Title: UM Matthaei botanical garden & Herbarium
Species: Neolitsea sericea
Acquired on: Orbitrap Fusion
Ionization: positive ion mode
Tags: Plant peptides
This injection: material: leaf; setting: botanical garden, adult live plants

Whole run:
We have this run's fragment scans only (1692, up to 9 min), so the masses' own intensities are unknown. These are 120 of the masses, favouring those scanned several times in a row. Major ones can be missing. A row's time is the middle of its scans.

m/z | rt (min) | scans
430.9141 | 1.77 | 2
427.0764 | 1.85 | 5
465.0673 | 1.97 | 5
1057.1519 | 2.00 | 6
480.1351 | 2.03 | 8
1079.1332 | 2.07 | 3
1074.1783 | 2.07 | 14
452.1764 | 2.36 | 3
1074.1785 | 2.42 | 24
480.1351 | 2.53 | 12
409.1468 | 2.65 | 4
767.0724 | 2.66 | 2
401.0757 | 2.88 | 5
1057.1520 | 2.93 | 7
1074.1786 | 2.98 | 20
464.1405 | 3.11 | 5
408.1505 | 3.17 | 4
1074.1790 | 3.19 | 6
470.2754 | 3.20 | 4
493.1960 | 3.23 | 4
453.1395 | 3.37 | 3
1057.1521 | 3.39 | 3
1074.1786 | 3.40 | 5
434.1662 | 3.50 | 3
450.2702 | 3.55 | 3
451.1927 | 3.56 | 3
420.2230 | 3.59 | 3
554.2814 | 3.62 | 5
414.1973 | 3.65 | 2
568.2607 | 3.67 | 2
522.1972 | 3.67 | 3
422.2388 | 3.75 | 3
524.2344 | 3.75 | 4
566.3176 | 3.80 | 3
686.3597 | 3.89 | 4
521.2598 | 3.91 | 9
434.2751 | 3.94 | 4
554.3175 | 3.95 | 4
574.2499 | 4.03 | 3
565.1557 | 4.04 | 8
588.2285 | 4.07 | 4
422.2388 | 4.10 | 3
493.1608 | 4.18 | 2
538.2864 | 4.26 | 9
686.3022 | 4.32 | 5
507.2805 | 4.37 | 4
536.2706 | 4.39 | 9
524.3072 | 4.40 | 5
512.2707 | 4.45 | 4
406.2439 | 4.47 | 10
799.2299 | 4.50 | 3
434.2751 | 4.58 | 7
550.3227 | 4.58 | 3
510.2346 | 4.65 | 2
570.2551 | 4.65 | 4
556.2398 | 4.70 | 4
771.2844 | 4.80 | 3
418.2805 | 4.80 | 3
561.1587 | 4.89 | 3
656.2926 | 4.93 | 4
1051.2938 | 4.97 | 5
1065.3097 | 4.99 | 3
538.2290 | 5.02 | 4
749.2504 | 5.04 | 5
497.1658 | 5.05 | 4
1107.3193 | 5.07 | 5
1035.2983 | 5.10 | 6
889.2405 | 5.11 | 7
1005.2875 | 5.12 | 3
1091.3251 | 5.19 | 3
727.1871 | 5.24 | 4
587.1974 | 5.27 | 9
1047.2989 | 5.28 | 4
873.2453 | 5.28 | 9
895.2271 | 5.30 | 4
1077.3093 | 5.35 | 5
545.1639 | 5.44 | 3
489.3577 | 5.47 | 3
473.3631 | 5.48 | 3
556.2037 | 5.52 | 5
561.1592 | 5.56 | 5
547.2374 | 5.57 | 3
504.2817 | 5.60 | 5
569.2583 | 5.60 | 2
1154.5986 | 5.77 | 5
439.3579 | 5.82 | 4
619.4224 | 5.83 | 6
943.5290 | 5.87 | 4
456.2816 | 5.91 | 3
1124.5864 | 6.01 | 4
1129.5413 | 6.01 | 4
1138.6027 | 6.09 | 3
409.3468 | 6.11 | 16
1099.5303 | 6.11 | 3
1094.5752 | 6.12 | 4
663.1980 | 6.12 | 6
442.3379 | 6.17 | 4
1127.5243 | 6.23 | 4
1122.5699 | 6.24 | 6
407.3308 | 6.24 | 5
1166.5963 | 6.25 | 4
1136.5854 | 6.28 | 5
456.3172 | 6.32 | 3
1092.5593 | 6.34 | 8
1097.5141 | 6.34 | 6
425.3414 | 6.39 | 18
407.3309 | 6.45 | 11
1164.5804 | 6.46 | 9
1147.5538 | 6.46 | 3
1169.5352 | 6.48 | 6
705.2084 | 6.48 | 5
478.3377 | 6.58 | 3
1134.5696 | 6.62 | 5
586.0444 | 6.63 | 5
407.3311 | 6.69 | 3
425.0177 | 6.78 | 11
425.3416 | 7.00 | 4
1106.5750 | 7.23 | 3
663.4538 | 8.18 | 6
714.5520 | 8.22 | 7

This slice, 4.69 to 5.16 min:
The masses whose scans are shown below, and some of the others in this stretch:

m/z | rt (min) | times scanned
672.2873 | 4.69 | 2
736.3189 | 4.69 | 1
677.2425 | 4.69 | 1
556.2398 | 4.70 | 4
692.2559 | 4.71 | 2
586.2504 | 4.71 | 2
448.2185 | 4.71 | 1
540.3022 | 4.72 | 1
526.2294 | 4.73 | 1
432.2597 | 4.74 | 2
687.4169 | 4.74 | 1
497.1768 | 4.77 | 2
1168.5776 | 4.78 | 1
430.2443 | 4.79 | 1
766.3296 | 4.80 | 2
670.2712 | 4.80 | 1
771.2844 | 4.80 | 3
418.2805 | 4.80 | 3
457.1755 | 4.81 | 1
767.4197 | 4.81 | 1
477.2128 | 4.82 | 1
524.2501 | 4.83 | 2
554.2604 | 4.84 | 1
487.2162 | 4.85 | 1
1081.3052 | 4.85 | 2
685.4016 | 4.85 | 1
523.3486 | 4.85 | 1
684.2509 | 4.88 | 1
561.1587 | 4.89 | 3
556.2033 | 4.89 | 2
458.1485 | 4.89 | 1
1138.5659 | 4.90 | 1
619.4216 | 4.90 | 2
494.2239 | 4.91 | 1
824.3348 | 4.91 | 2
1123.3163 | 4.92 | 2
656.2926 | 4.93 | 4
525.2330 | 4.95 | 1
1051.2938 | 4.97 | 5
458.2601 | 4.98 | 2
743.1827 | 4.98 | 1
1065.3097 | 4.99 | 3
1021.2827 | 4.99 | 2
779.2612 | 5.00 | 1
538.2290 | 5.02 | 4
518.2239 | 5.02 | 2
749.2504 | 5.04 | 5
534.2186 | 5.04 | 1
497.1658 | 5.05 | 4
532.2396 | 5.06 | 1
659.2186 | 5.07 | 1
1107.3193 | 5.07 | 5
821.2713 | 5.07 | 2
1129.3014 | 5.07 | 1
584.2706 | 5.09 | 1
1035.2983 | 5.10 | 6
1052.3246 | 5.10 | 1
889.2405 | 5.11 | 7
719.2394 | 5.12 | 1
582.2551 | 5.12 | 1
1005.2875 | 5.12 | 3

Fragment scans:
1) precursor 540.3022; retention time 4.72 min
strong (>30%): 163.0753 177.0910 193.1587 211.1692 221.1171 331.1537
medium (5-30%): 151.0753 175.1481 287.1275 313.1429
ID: C24H46NO12+; most likely C24H42O12 as [M+NH4]+. No structure assigned. Estimated probability 0.99.
Fragment ions: 151.0753 C9H11O2+ | 163.0753 C10H11O2+ | 175.1481 C13H19+ | 177.0910 C11H13O2+ | 193.1587 C13H21O+ | 211.1692 C13H23O2+ | 221.1171 C13H17O3+ | 287.1275 C17H19O4+

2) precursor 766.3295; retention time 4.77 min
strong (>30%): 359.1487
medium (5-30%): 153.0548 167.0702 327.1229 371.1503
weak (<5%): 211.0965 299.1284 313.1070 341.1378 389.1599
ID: C37H52NO16+; most likely C37H48O16 as [M+NH4]+. No structure assigned. Estimated probability 0.98.
Fragment ions: 153.0548 C8H9O3+ | 167.0702 C9H11O3+ | 327.1229 C19H19O5+ | 359.1487 C20H23O6+ | 371.1503 C21H23O6+

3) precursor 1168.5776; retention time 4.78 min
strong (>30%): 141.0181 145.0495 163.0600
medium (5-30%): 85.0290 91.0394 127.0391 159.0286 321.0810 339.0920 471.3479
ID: C54H90NO26+; most likely C54H86O26 as [M+NH4]+. No structure assigned. Estimated probability 0.99.
Fragment ions: 85.0290 C4H5O2+ | 91.0394 C3H7O3+ | 127.0391 C6H7O3+ | 141.0181 C6H5O4+ | 145.0495 C6H9O4+ | 159.0286 C6H7O5+ | 163.0600 C6H11O5+ | 321.0810 C12H17O10+ | 339.0920 C12H19O11+ | 471.3479 C30H47O4+

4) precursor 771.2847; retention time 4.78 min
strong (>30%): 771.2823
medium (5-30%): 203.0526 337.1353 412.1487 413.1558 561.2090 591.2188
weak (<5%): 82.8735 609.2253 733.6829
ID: Comes out with scan 2, and together they fit one molecule, C37H48O16, as [M+NH4]+ there and [M+Na]+ here. The ion is then C37H48NaO16+.
Fragment ions: 203.0526 C6H12NaO6+ | 412.1487 C21H25NaO7+• | 561.2090 C30H34NaO9+ | 591.2188 C31H36NaO10+ | 771.2823 C37H48NaO16+ (precursor)
Candidates for C37H48O16 [M+Na]+, with the chance of each: COc1cc(C(OC2OC(CO)C(O)C(O)C2O)C(CO)Oc2c(OC)cc(C3Oc4c(OC)cc(CCCO)cc4C3CO)cc2OC)ccc1O (in silico) (11%) | COc1cc(C(O)C(COC2OC(CO)C(O)C(O)C2O)Oc2c(OC)cc(C3Oc4c(OC)cc(CCCO)cc4C3CO)cc2OC)ccc1O (in silico) (4%) | COc1cc(CC2COC(c3cc(OC)c(OC(CO)C(OC4OC(CO)C(O)C(O)C4O)c4ccc(O)c(OC)c4)c(OC)c3)C2CO)ccc1O (in silico) (3%) | other (82%)

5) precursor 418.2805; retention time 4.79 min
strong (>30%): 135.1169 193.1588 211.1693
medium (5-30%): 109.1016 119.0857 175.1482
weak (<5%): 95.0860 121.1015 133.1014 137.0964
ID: Ion formula C21H40NO7+; adduct and structure open. Estimated probability 0.94.
Fragment ions: 109.1016 C8H13+ | 119.0857 C9H11+ | 133.1014 C10H13+ | 135.1169 C10H15+ | 175.1482 C13H19+ | 193.1588 C13H21O+ | 211.1693 C13H23O2+

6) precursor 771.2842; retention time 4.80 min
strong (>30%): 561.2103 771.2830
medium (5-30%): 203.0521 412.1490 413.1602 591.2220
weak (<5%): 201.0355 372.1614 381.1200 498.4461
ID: Appears at about the same time as scan 2, and together they fit one molecule, C37H48O16, as [M+NH4]+ there and [M+Na]+ here. The ion is then C37H48NaO16+.
Fragment ions: 203.0521 C6H12NaO6+ | 412.1490 C21H25NaO7+• | 413.1602 C23H25O7+ | 561.2103 C30H34NaO9+ | 591.2220 C31H36NaO10+ | 771.2830 C37H48NaO16+ (precursor)
Candidates for C37H48O16 [M+Na]+, with the chance of each: COc1cc(C(OC2OC(CO)C(O)C(O)C2O)C(CO)Oc2c(OC)cc(C3Oc4c(OC)cc(CCCO)cc4C3CO)cc2OC)ccc1O (in silico) (11%) | COc1cc(C(O)C(COC2OC(CO)C(O)C(O)C2O)Oc2c(OC)cc(C3Oc4c(OC)cc(CCCO)cc4C3CO)cc2OC)ccc1O (in silico) (4%) | COc1cc(CC2COC(c3cc(OC)c(OC(CO)C(OC4OC(CO)C(O)C(O)C4O)c4ccc(O)c(OC)c4)c(OC)c3)C2CO)ccc1O (in silico) (3%) | other (82%)

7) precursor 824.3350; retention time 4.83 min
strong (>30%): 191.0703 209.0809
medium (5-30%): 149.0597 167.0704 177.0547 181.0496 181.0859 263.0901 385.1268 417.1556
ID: C39H54NO18+; most likely C39H50O18 as [M+NH4]+. No structure assigned. Estimated probability 0.97.
Fragment ions: 149.0597 C9H9O2+ | 167.0704 C9H11O3+ | 177.0547 C10H9O3+ | 181.0496 C9H9O4+ | 181.0859 C10H13O3+ | 191.0703 C11H11O3+ | 209.0809 C11H13O4+ | 417.1556 C22H25O8+
Candidates for C39H50O18 [M+NH4]+, with the chance of each: COc1cc(C2OCC3C(c4cc(OC)c(OC(CO)C(O)c5cc(OC)c(OC6OC(CO)C(O)C(O)C6O)c(OC)c5)c(OC)c4)OCC23)cc(OC)c1O (9%) | COc1cc(C(O)C(CO)Oc2c(OC)cc(C3OCC4C(c5cc(OC)c(OC6OC(CO)C(O)C(O)C6O)c(OC)c5)OCC34)cc2OC)cc(OC)c1O (7%) | other (84%)

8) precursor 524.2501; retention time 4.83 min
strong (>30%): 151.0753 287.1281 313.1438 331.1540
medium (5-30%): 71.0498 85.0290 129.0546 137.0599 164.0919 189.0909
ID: Level 3: C26H34O10 | [M+NH4]+ | Icariside E4 or isomer | C1(Oc2ccc(C3Oc4c(OC)cc(CCCO)cc4C3CO)cc2OC)OC(C)C(O)C(O)C1O.
Fragment ions: 71.0498 C4H7O+ | 85.0290 C4H5O2+ | 129.0546 C6H9O3+ | 137.0599 C8H9O2+ | 151.0753 C9H11O2+ | 164.0919 C6H14NO4+ | 287.1281 C17H19O4+ | 313.1438 C19H21O4+ | 331.1540 C19H23O5+

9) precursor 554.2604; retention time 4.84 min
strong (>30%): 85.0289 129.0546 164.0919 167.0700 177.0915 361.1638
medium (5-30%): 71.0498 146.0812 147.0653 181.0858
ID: Ion formula C27H40NO11+; adduct and structure open. Estimated probability 1.00. Class: 2-arylbenzofuran flavonoids.
Fragment ions: 71.0498 C4H7O+ | 85.0289 C4H5O2+ | 129.0546 C6H9O3+ | 147.0653 C6H11O4+ | 164.0919 C6H14NO4+ | 167.0700 C9H11O3+ | 177.0915 C11H13O2+ | 181.0858 C10H13O3+ | 361.1638 C20H25O6+

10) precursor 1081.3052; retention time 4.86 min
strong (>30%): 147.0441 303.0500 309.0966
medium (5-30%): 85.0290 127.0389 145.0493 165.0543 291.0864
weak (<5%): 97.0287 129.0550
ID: [M+H]+ of C48H56O28; a weak lead is CC1OC(OCC2OC(Oc3c(-c4ccc(O)c(O)c4)oc4cc(O)cc(O)c4c3=O)C(OC(=O)C=Cc3ccc(O)cc3)C(OC3OC(CO)C(O)C(O)C3O)C2O)C(O)C(OC2OC(CO)C(O)C(O)C2O)C1O or something close to it. Estimated probability 0.53.
Fragment ions: 85.0290 C4H5O2+ | 127.0389 C6H7O3+ | 129.0550 C6H9O3+ | 145.0493 C6H9O4+ | 147.0441 C9H7O2+ | 165.0543 C9H9O3+ | 291.0864 C15H15O6+ | 303.0500 C15H11O7+ | 309.0966 C15H17O7+
Candidates for C48H56O28 [M+H]+, with the chance of each: CC1OC(OCC2OC(Oc3c(-c4ccc(O)c(O)c4)oc4cc(O)cc(O)c4c3=O)C(OC(=O)C=Cc3ccc(O)cc3)C(OC3OC(CO)C(O)C(O)C3O)C2O)C(O)C(OC2OC(CO)C(O)C(O)C2O)C1O (11%) | other (89%)

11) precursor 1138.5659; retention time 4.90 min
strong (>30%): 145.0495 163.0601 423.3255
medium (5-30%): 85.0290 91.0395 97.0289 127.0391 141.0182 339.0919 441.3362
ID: C53H88NO25+; most likely C53H84O25 as [M+NH4]+. No structure assigned. Estimated probability 0.98.
Fragment ions: 85.0290 C4H5O2+ | 91.0395 C3H7O3+ | 97.0289 C5H5O2+ | 127.0391 C6H7O3+ | 141.0182 C6H5O4+ | 145.0495 C6H9O4+ | 163.0601 C6H11O5+ | 339.0919 C12H19O11+ | 423.3255 C29H43O2+ | 441.3362 C29H45O3+

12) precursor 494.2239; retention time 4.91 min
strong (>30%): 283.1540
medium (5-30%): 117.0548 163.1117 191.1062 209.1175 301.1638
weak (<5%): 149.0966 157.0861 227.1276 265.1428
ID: C21H36NO12+; most likely C21H32O12 as [M+NH4]+. No structure assigned. Estimated probability 0.97.
Fragment ions: 117.0548 C5H9O3+ | 149.0966 C10H13O+ | 157.0861 C8H13O3+ | 163.1117 C11H15O+ | 191.1062 C12H15O2+ | 209.1175 C12H17O3+ | 227.1276 C12H19O4+ | 265.1428 C15H21O4+ | 283.1540 C15H23O5+

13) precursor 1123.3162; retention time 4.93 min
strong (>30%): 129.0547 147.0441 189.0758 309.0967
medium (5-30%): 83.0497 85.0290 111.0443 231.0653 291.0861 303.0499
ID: Low-mass fragments fit 129.0547 C6H9O3+, 111.0443 C6H7O2+, 85.0290 C4H5O2+, 83.0497 C5H7O+. No formula scored well. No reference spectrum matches.

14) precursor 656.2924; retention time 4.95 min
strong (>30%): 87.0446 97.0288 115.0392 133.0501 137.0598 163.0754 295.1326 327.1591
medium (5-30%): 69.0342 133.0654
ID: C31H46NO14+; most likely C31H42O14 as [M+NH4]+. No structure assigned. Estimated probability 0.96.
Fragment ions: 69.0342 C4H5O+ | 87.0446 C4H7O2+ | 97.0288 C5H5O2+ | 115.0392 C5H7O3+ | 133.0501 C5H9O4+ | 133.0654 C9H9O+ | 137.0598 C8H9O2+ | 163.0754 C10H11O2+ | 295.1326 C19H19O3+ | 327.1591 C20H23O4+

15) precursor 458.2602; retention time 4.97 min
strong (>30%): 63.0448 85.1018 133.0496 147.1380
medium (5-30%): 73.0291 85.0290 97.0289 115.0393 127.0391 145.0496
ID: C19H40NO11+; most likely C19H36O11 as [M+NH4]+. No structure assigned. Estimated probability 0.99.
Fragment ions: 63.0448 C2H7O2+ | 73.0291 C3H5O2+ | 85.0290 C4H5O2+ | 85.1018 C6H13+ | 97.0289 C5H5O2+ | 115.0393 C5H7O3+ | 127.0391 C6H7O3+ | 133.0496 C5H9O4+ | 145.0496 C6H9O4+ | 147.1380 C8H19O2+

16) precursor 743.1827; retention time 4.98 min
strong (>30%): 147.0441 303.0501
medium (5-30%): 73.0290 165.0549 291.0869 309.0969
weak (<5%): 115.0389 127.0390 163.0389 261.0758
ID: Ion formula C35H35O18+; adduct and structure open. Estimated probability 0.99.
Fragment ions: 73.0290 C3H5O2+ | 127.0390 C6H7O3+ | 147.0441 C9H7O2+ | 165.0549 C9H9O3+ | 291.0869 C15H15O6+ | 303.0501 C15H11O7+ | 309.0969 C15H17O7+

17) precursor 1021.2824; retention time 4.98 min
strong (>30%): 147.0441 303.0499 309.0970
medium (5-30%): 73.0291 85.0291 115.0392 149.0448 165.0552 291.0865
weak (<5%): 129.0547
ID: Level 3: related to the [M+H]+ ion of Camelliquercetiside A, CC1OC(OCC2OC(Oc3c(-c4ccc(O)c(O)c4)oc4cc(O)cc(O)c4c3=O)C(OC(=O)C=Cc3ccc(O)cc3)C(OC3OCC(O)C(O)C3O)C2O)C(O)C(OC2OC(CO)C(O)C(O)C2O)C1O, with -CH2O (-30.0106 Da). 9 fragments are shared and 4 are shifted. So [M+H]+ of C46H52O26. Treat the relationship as a lead only.
Fragment ions: 85.0291 C4H5O2+ | 115.0392 C5H7O3+ | 129.0547 C6H9O3+ | 147.0441 C9H7O2+ | 165.0552 C9H9O3+ | 291.0865 C15H15O6+ | 303.0499 C15H11O7+ | 309.0970 C15H17O7+

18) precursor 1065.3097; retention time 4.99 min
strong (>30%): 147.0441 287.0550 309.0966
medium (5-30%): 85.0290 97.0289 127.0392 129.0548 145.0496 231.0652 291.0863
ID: [M+H]+ of C48H56O27; a weak lead is CC1OC(OCC2OC(Oc3c(-c4ccc(O)cc4)oc4cc(OC5OC(CO)C(O)C(OC(=O)C=Cc6ccc(O)cc6)C5O)cc(O)c4c3=O)C(O)C(O)C2OC2OC(CO)C(O)C(O)C2O)C(O)C(O)C1O or something close to it. Estimated probability 0.51. Class: Flavonoids.
Fragment ions: 85.0290 C4H5O2+ | 97.0289 C5H5O2+ | 127.0392 C6H7O3+ | 129.0548 C6H9O3+ | 145.0496 C6H9O4+ | 147.0441 C9H7O2+ | 231.0652 C13H11O4+ | 287.0550 C15H11O6+ | 291.0863 C15H15O6+ | 309.0966 C15H17O7+

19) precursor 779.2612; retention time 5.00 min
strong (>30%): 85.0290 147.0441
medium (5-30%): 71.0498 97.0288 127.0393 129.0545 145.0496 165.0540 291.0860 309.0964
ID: Ion formula probably C33H47O21+. Estimated probability 0.74.
Fragment ions: 71.0498 C4H7O+ | 85.0290 C4H5O2+ | 97.0288 C5H5O2+ | 127.0393 C6H7O3+ | 129.0545 C6H9O3+ | 145.0496 C6H9O4+ | 147.0441 C9H7O2+ | 165.0540 C9H9O3+ | 291.0860 C15H15O6+ | 309.0964 C15H17O7+

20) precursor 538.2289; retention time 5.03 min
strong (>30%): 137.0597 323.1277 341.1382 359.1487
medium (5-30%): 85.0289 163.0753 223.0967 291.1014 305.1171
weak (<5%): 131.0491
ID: [M+NH4]+ of C26H32O11; a weak lead is Matairesinoside, COc1cc(CC2COC(=O)C2Cc2ccc(OC3OC(CO)C(O)C(O)C3O)c(OC)c2)ccc1O or something close to it. Estimated probability 0.53. Class: Lignan glycosides.
Fragment ions: 85.0289 C4H5O2+ | 131.0491 C9H7O+ | 137.0597 C8H9O2+ | 163.0753 C10H11O2+ | 223.0967 C12H15O4+ | 291.1014 C19H15O3+ | 341.1382 C20H21O5+ | 359.1487 C20H23O6+

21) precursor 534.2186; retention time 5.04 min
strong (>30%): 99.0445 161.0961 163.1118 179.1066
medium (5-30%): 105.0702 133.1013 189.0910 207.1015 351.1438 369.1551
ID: Ion formula probably C23H36NO13+. Estimated probability 0.61.
Fragment ions: 99.0445 C5H7O2+ | 105.0702 C8H9+ | 133.1013 C10H13+ | 161.0961 C11H13O+ | 163.1118 C11H15O+ | 179.1066 C11H15O2+ | 189.0910 C12H13O2+ | 207.1015 C12H15O3+ | 351.1438 C18H23O7+ | 369.1551 C18H25O8+

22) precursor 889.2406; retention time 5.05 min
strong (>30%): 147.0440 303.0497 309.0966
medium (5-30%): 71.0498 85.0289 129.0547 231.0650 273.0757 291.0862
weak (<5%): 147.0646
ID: Ion formula C41H45O22+; adduct and structure open. Estimated probability 1.00.
Fragment ions: 71.0498 C4H7O+ | 85.0289 C4H5O2+ | 129.0547 C6H9O3+ | 147.0440 C9H7O2+ | 147.0646 C6H11O4+ | 231.0650 C13H11O4+ | 273.0757 C15H13O5+ | 291.0862 C15H15O6+ | 303.0497 C15H11O7+ | 309.0966 C15H17O7+

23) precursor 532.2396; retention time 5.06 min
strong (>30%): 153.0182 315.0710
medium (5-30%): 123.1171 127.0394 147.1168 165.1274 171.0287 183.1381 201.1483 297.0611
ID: C24H38NO12+; most likely C24H34O12 as [M+NH4]+. No structure assigned. Estimated probability 1.00.
Fragment ions: 123.1171 C9H15+ | 127.0394 C6H7O3+ | 147.1168 C11H15+ | 153.0182 C7H5O4+ | 165.1274 C11H17O+ | 171.0287 C7H7O5+ | 183.1381 C11H19O2+ | 201.1483 C11H21O3+ | 297.0611 C13H13O8+ | 315.0710 C13H15O9+

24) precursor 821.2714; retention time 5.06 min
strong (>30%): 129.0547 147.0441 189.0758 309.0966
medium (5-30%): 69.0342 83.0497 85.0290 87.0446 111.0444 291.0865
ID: Low-mass fragments fit 129.0547 C6H9O3+, 111.0444 C6H7O2+, 87.0446 C4H7O2+, 83.0497 C5H7O+. No formula scored well. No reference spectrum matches.

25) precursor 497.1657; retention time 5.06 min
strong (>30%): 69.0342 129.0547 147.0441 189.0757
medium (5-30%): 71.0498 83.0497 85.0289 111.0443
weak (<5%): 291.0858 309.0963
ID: Ion formula C23H29O12+; adduct and structure open. Estimated probability 0.97.
Fragment ions: 69.0342 C4H5O+ | 71.0498 C4H7O+ | 83.0497 C5H7O+ | 85.0289 C4H5O2+ | 111.0443 C6H7O2+ | 129.0547 C6H9O3+ | 147.0441 C9H7O2+ | 189.0757 C8H13O5+

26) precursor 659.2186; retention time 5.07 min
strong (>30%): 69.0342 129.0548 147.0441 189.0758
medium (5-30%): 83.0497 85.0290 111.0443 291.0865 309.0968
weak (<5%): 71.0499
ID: Ion formula probably C29H39O17+. Estimated probability 0.86.
Fragment ions: 69.0342 C4H5O+ | 83.0497 C5H7O+ | 85.0290 C4H5O2+ | 111.0443 C6H7O2+ | 129.0548 C6H9O3+ | 147.0441 C9H7O2+ | 189.0758 C8H13O5+ | 291.0865 C15H15O6+ | 309.0968 C15H17O7+

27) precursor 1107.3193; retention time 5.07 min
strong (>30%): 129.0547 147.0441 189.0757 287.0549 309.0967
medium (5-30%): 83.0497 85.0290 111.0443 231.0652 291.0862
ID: Ion formula C50H59O28+; adduct and structure open. Estimated probability 0.97.
Fragment ions: 83.0497 C5H7O+ | 85.0290 C4H5O2+ | 111.0443 C6H7O2+ | 129.0547 C6H9O3+ | 147.0441 C9H7O2+ | 189.0757 C8H13O5+ | 231.0652 C13H11O4+ | 287.0549 C15H11O6+ | 291.0862 C15H15O6+ | 309.0967 C15H17O7+

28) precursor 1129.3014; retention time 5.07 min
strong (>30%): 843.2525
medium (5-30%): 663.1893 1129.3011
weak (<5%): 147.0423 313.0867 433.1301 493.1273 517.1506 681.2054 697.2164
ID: C50H58NaO28+; most likely C50H58O28 as [M+Na]+. No structure assigned. This ion alone may not settle the call. Estimated probability 0.88.
Fragment ions: 663.1893 C29H36NaO16+ | 1129.3011 C50H58NaO28+ (precursor)

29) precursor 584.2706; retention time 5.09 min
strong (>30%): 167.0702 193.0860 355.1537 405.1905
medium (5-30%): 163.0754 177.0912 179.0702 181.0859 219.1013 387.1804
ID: C28H42NO12+; most likely C28H38O12 as [M+NH4]+. No structure assigned. Estimated probability 0.99.
Fragment ions: 163.0754 C10H11O2+ | 167.0702 C9H11O3+ | 177.0912 C11H13O2+ | 179.0702 C10H11O3+ | 181.0859 C10H13O3+ | 193.0860 C11H13O3+ | 219.1013 C13H15O3+ | 387.1804 C22H27O6+ | 405.1905 C22H29O7+

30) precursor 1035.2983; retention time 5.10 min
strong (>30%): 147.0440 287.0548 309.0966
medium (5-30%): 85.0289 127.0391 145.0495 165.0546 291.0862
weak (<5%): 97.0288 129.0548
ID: [M+H]+ of C47H54O26; a weak lead is CC1OC(OCC2OC(Oc3c(-c4ccc(O)cc4)oc4cc(O)cc(O)c4c3=O)C(OC(=O)C=Cc3ccc(O)cc3)C(OC3OCC(O)C(O)C3O)C2O)C(O)C(OC2OC(CO)C(O)C(O)C2O)C1O or something close to it. Estimated probability 0.53.
Fragment ions: 85.0289 C4H5O2+ | 97.0288 C5H5O2+ | 127.0391 C6H7O3+ | 129.0548 C6H9O3+ | 145.0495 C6H9O4+ | 147.0440 C9H7O2+ | 165.0546 C9H9O3+ | 287.0548 C15H11O6+ | 291.0862 C15H15O6+ | 309.0966 C15H17O7+
Candidates for C47H54O26 [M+H]+, with the chance of each: CC1OC(OCC2OC(Oc3c(-c4ccc(O)cc4)oc4cc(O)cc(O)c4c3=O)C(OC(=O)C=Cc3ccc(O)cc3)C(OC3OCC(O)C(O)C3O)C2O)C(O)C(OC2OC(CO)C(O)C(O)C2O)C1O (40%) | CC1OC(OCC2OC(Oc3c(-c4ccc(O)cc4)oc4cc(O)cc(O)c4c3=O)C(OC(=O)C=Cc3ccc(O)cc3)C(OC3OC(CO)C(O)C(O)C3O)C2O)C(O)C(OC2OCC(O)C(O)C2O)C1O (in silico) (4%) | other (56%)

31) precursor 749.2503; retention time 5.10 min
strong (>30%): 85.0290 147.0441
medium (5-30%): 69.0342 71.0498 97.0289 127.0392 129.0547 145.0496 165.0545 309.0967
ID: Ion formula C32H45O20+; adduct and structure open. Estimated probability 0.94.
Fragment ions: 69.0342 C4H5O+ | 71.0498 C4H7O+ | 85.0290 C4H5O2+ | 97.0289 C5H5O2+ | 127.0392 C6H7O3+ | 129.0547 C6H9O3+ | 145.0496 C6H9O4+ | 147.0441 C9H7O2+ | 165.0545 C9H9O3+ | 309.0967 C15H17O7+

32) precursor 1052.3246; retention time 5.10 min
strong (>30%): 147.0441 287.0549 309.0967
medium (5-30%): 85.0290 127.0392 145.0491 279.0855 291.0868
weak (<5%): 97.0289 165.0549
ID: Elutes with scan 30, and together they fit one molecule, C47H54O26, as [M+H]+ there and [M+NH4]+ here. [M+NH4]+ of C47H54O26; a weak lead is CC1OC(OCC2OC(Oc3c(-c4ccc(O)cc4)oc4cc(O)cc(O)c4c3=O)C(OC(=O)C=Cc3ccc(O)cc3)C(OC3OCC(O)C(O)C3O)C2O)C(O)C(OC2OC(CO)C(O)C(O)C2O)C1O or something close to it. Estimated probability 0.51.
Fragment ions: 85.0290 C4H5O2+ | 97.0289 C5H5O2+ | 127.0392 C6H7O3+ | 145.0491 C6H9O4+ | 147.0441 C9H7O2+ | 165.0549 C9H9O3+ | 279.0855 C14H15O6+ | 287.0549 C15H11O6+ | 291.0868 C15H15O6+ | 309.0967 C15H17O7+

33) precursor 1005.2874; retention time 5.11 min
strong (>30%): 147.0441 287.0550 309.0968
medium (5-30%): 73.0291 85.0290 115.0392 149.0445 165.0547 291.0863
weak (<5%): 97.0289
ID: Ion formula C46H53O25+; adduct and structure open. Estimated probability 0.99.
Fragment ions: 73.0291 C3H5O2+ | 85.0290 C4H5O2+ | 97.0289 C5H5O2+ | 115.0392 C5H7O3+ | 147.0441 C9H7O2+ | 149.0445 C5H9O5+ | 165.0547 C9H9O3+ | 287.0550 C15H11O6+ | 291.0863 C15H15O6+ | 309.0968 C15H17O7+

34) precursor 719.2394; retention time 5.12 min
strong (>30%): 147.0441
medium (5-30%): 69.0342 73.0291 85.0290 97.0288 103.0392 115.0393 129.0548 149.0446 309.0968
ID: Ion formula probably C31H43O19+. Estimated probability 0.61.
Fragment ions: 69.0342 C4H5O+ | 73.0291 C3H5O2+ | 85.0290 C4H5O2+ | 97.0288 C5H5O2+ | 103.0392 C4H7O3+ | 115.0393 C5H7O3+ | 129.0548 C6H9O3+ | 147.0441 C9H7O2+ | 149.0446 C5H9O5+ | 309.0968 C15H17O7+

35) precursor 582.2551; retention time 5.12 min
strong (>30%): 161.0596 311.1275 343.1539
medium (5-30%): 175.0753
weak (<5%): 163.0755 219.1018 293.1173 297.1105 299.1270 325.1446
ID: C28H40NO12+; most likely C28H36O12 as [M+NH4]+. No structure assigned. Estimated probability 0.99.
Fragment ions: 161.0596 C10H9O2+ | 175.0753 C11H11O2+ | 311.1275 C19H19O4+ | 343.1539 C20H23O5+

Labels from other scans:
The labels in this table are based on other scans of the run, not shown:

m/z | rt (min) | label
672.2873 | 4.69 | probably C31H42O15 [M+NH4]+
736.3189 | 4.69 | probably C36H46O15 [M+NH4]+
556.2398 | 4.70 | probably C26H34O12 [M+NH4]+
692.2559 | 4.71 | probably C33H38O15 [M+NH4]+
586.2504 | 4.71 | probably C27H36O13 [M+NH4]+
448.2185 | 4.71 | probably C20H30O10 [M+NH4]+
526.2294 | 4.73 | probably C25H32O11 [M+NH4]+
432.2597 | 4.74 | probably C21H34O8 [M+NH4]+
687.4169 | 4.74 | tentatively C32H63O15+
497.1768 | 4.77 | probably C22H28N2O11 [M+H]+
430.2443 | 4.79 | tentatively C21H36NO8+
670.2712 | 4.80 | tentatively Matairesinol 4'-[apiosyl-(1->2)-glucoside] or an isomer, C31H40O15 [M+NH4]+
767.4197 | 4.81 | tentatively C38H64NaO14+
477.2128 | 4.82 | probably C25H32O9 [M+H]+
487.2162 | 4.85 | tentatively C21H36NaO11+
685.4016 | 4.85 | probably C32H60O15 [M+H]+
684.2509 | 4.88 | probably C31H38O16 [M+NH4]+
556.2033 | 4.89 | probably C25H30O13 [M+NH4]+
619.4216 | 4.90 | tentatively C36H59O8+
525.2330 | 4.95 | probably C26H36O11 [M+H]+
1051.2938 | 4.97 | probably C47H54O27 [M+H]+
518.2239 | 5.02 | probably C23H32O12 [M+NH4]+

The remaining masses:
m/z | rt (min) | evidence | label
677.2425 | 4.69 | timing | probably [M+Na]+ of the molecule that gives 672.2873 (C31H42O15)
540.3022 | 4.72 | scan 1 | probably C24H42O12 [M+NH4]+
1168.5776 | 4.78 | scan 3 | probably C54H86O26 [M+NH4]+
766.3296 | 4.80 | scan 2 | probably C37H48O16 [M+NH4]+
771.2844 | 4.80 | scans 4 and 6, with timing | probably [M+Na]+ of the molecule that gives 766.3296 (C37H48O16)
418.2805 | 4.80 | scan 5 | C21H40NO7+
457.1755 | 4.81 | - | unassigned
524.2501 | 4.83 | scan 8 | tentatively Icariside E4 or an isomer, C26H34O10 [M+NH4]+
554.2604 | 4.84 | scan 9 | C27H40NO11+
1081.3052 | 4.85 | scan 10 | tentatively CC1OC(OCC2OC(Oc3c(-c4ccc(O)c(O)c4)oc4cc(O)cc(O)c4c3=O)C(OC(=O)C=Cc3ccc(O)cc3)C(OC3OC(CO)C(O)C(O)C3O)C2O)C(O)C(OC2OC(CO)C(O)C(O)C2O)C1O or an isomer, C48H56O28 [M+H]+
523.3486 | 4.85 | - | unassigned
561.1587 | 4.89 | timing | probably [M+Na]+ of the molecule that gives 556.2033 (C25H30O13)
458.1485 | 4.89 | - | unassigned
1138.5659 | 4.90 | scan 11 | probably C53H84O25 [M+NH4]+
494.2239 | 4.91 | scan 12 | probably C21H32O12 [M+NH4]+
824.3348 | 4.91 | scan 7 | probably C39H50O18 [M+NH4]+
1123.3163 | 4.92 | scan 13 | unassigned
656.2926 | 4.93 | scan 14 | probably C31H42O14 [M+NH4]+
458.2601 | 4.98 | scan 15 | probably C19H36O11 [M+NH4]+
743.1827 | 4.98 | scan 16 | C35H35O18+
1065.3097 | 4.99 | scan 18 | tentatively CC1OC(OCC2OC(Oc3c(-c4ccc(O)cc4)oc4cc(OC5OC(CO)C(O)C(OC(=O)C=Cc6ccc(O)cc6)C5O)cc(O)c4c3=O)C(O)C(O)C2OC2OC(CO)C(O)C(O)C2O)C(O)C(O)C1O or an isomer, C48H56O27 [M+H]+
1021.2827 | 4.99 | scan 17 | probably C46H52O26 [M+H]+
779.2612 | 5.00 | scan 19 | tentatively C33H47O21+
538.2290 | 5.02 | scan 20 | tentatively Matairesinoside or an isomer, C26H32O11 [M+NH4]+
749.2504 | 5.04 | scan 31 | C32H45O20+
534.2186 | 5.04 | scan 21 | tentatively C23H36NO13+
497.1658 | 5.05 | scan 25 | C23H29O12+
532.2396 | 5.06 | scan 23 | probably C24H34O12 [M+NH4]+
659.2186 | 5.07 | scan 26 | tentatively C29H39O17+
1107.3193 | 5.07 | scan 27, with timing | probably [M+H]+ of the molecule that gives 1129.3014 (C50H58O28)
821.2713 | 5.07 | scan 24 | unassigned
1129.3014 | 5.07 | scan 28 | probably C50H58O28 [M+Na]+
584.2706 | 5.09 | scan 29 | probably C28H38O12 [M+NH4]+
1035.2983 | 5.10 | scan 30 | tentatively CC1OC(OCC2OC(Oc3c(-c4ccc(O)cc4)oc4cc(O)cc(O)c4c3=O)C(OC(=O)C=Cc3ccc(O)cc3)C(OC3OCC(O)C(O)C3O)C2O)C(O)C(OC2OC(CO)C(O)C(O)C2O)C1O or an isomer, C47H54O26 [M+H]+
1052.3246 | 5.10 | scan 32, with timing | probably [M+NH4]+ of the molecule that gives 1035.2983 (C47H54O26)
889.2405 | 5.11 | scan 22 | C41H45O22+
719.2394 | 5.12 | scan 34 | tentatively C31H43O19+
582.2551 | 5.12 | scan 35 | probably C28H36O12 [M+NH4]+
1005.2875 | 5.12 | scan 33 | C46H53O25+

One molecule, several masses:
- At 4.69 min, 2 masses probably come from one molecule, C31H42O15: 672.2873 [M+NH4]+ and 677.2425 [M+Na]+.
- At 4.80 min, 2 masses probably come from one molecule, C37H48O16: 766.3296 [M+NH4]+ and 771.2844 [M+Na]+.
- At 4.89 min, 2 masses probably come from one molecule, C25H30O13: 556.2033 [M+NH4]+ and 561.1587 [M+Na]+.
- At 5.07 min, 2 masses probably come from one molecule, C50H58O28: 1129.3014 [M+Na]+ and 1107.3193 [M+H]+.
- At 5.10 min, 2 masses probably come from one molecule, tentatively CC1OC(OCC2OC(Oc3c(-c4ccc(O)cc4)oc4cc(O)cc(O)c4c3=O)C(OC(=O)C=Cc3ccc(O)cc3)C(OC3OCC(O)C(O)C3O)C2O)C(O)C(OC2OC(CO)C(O)C(O)C2O)C1O or an isomer (C47H54O26): 1035.2983 [M+H]+ and 1052.3246 [M+NH4]+.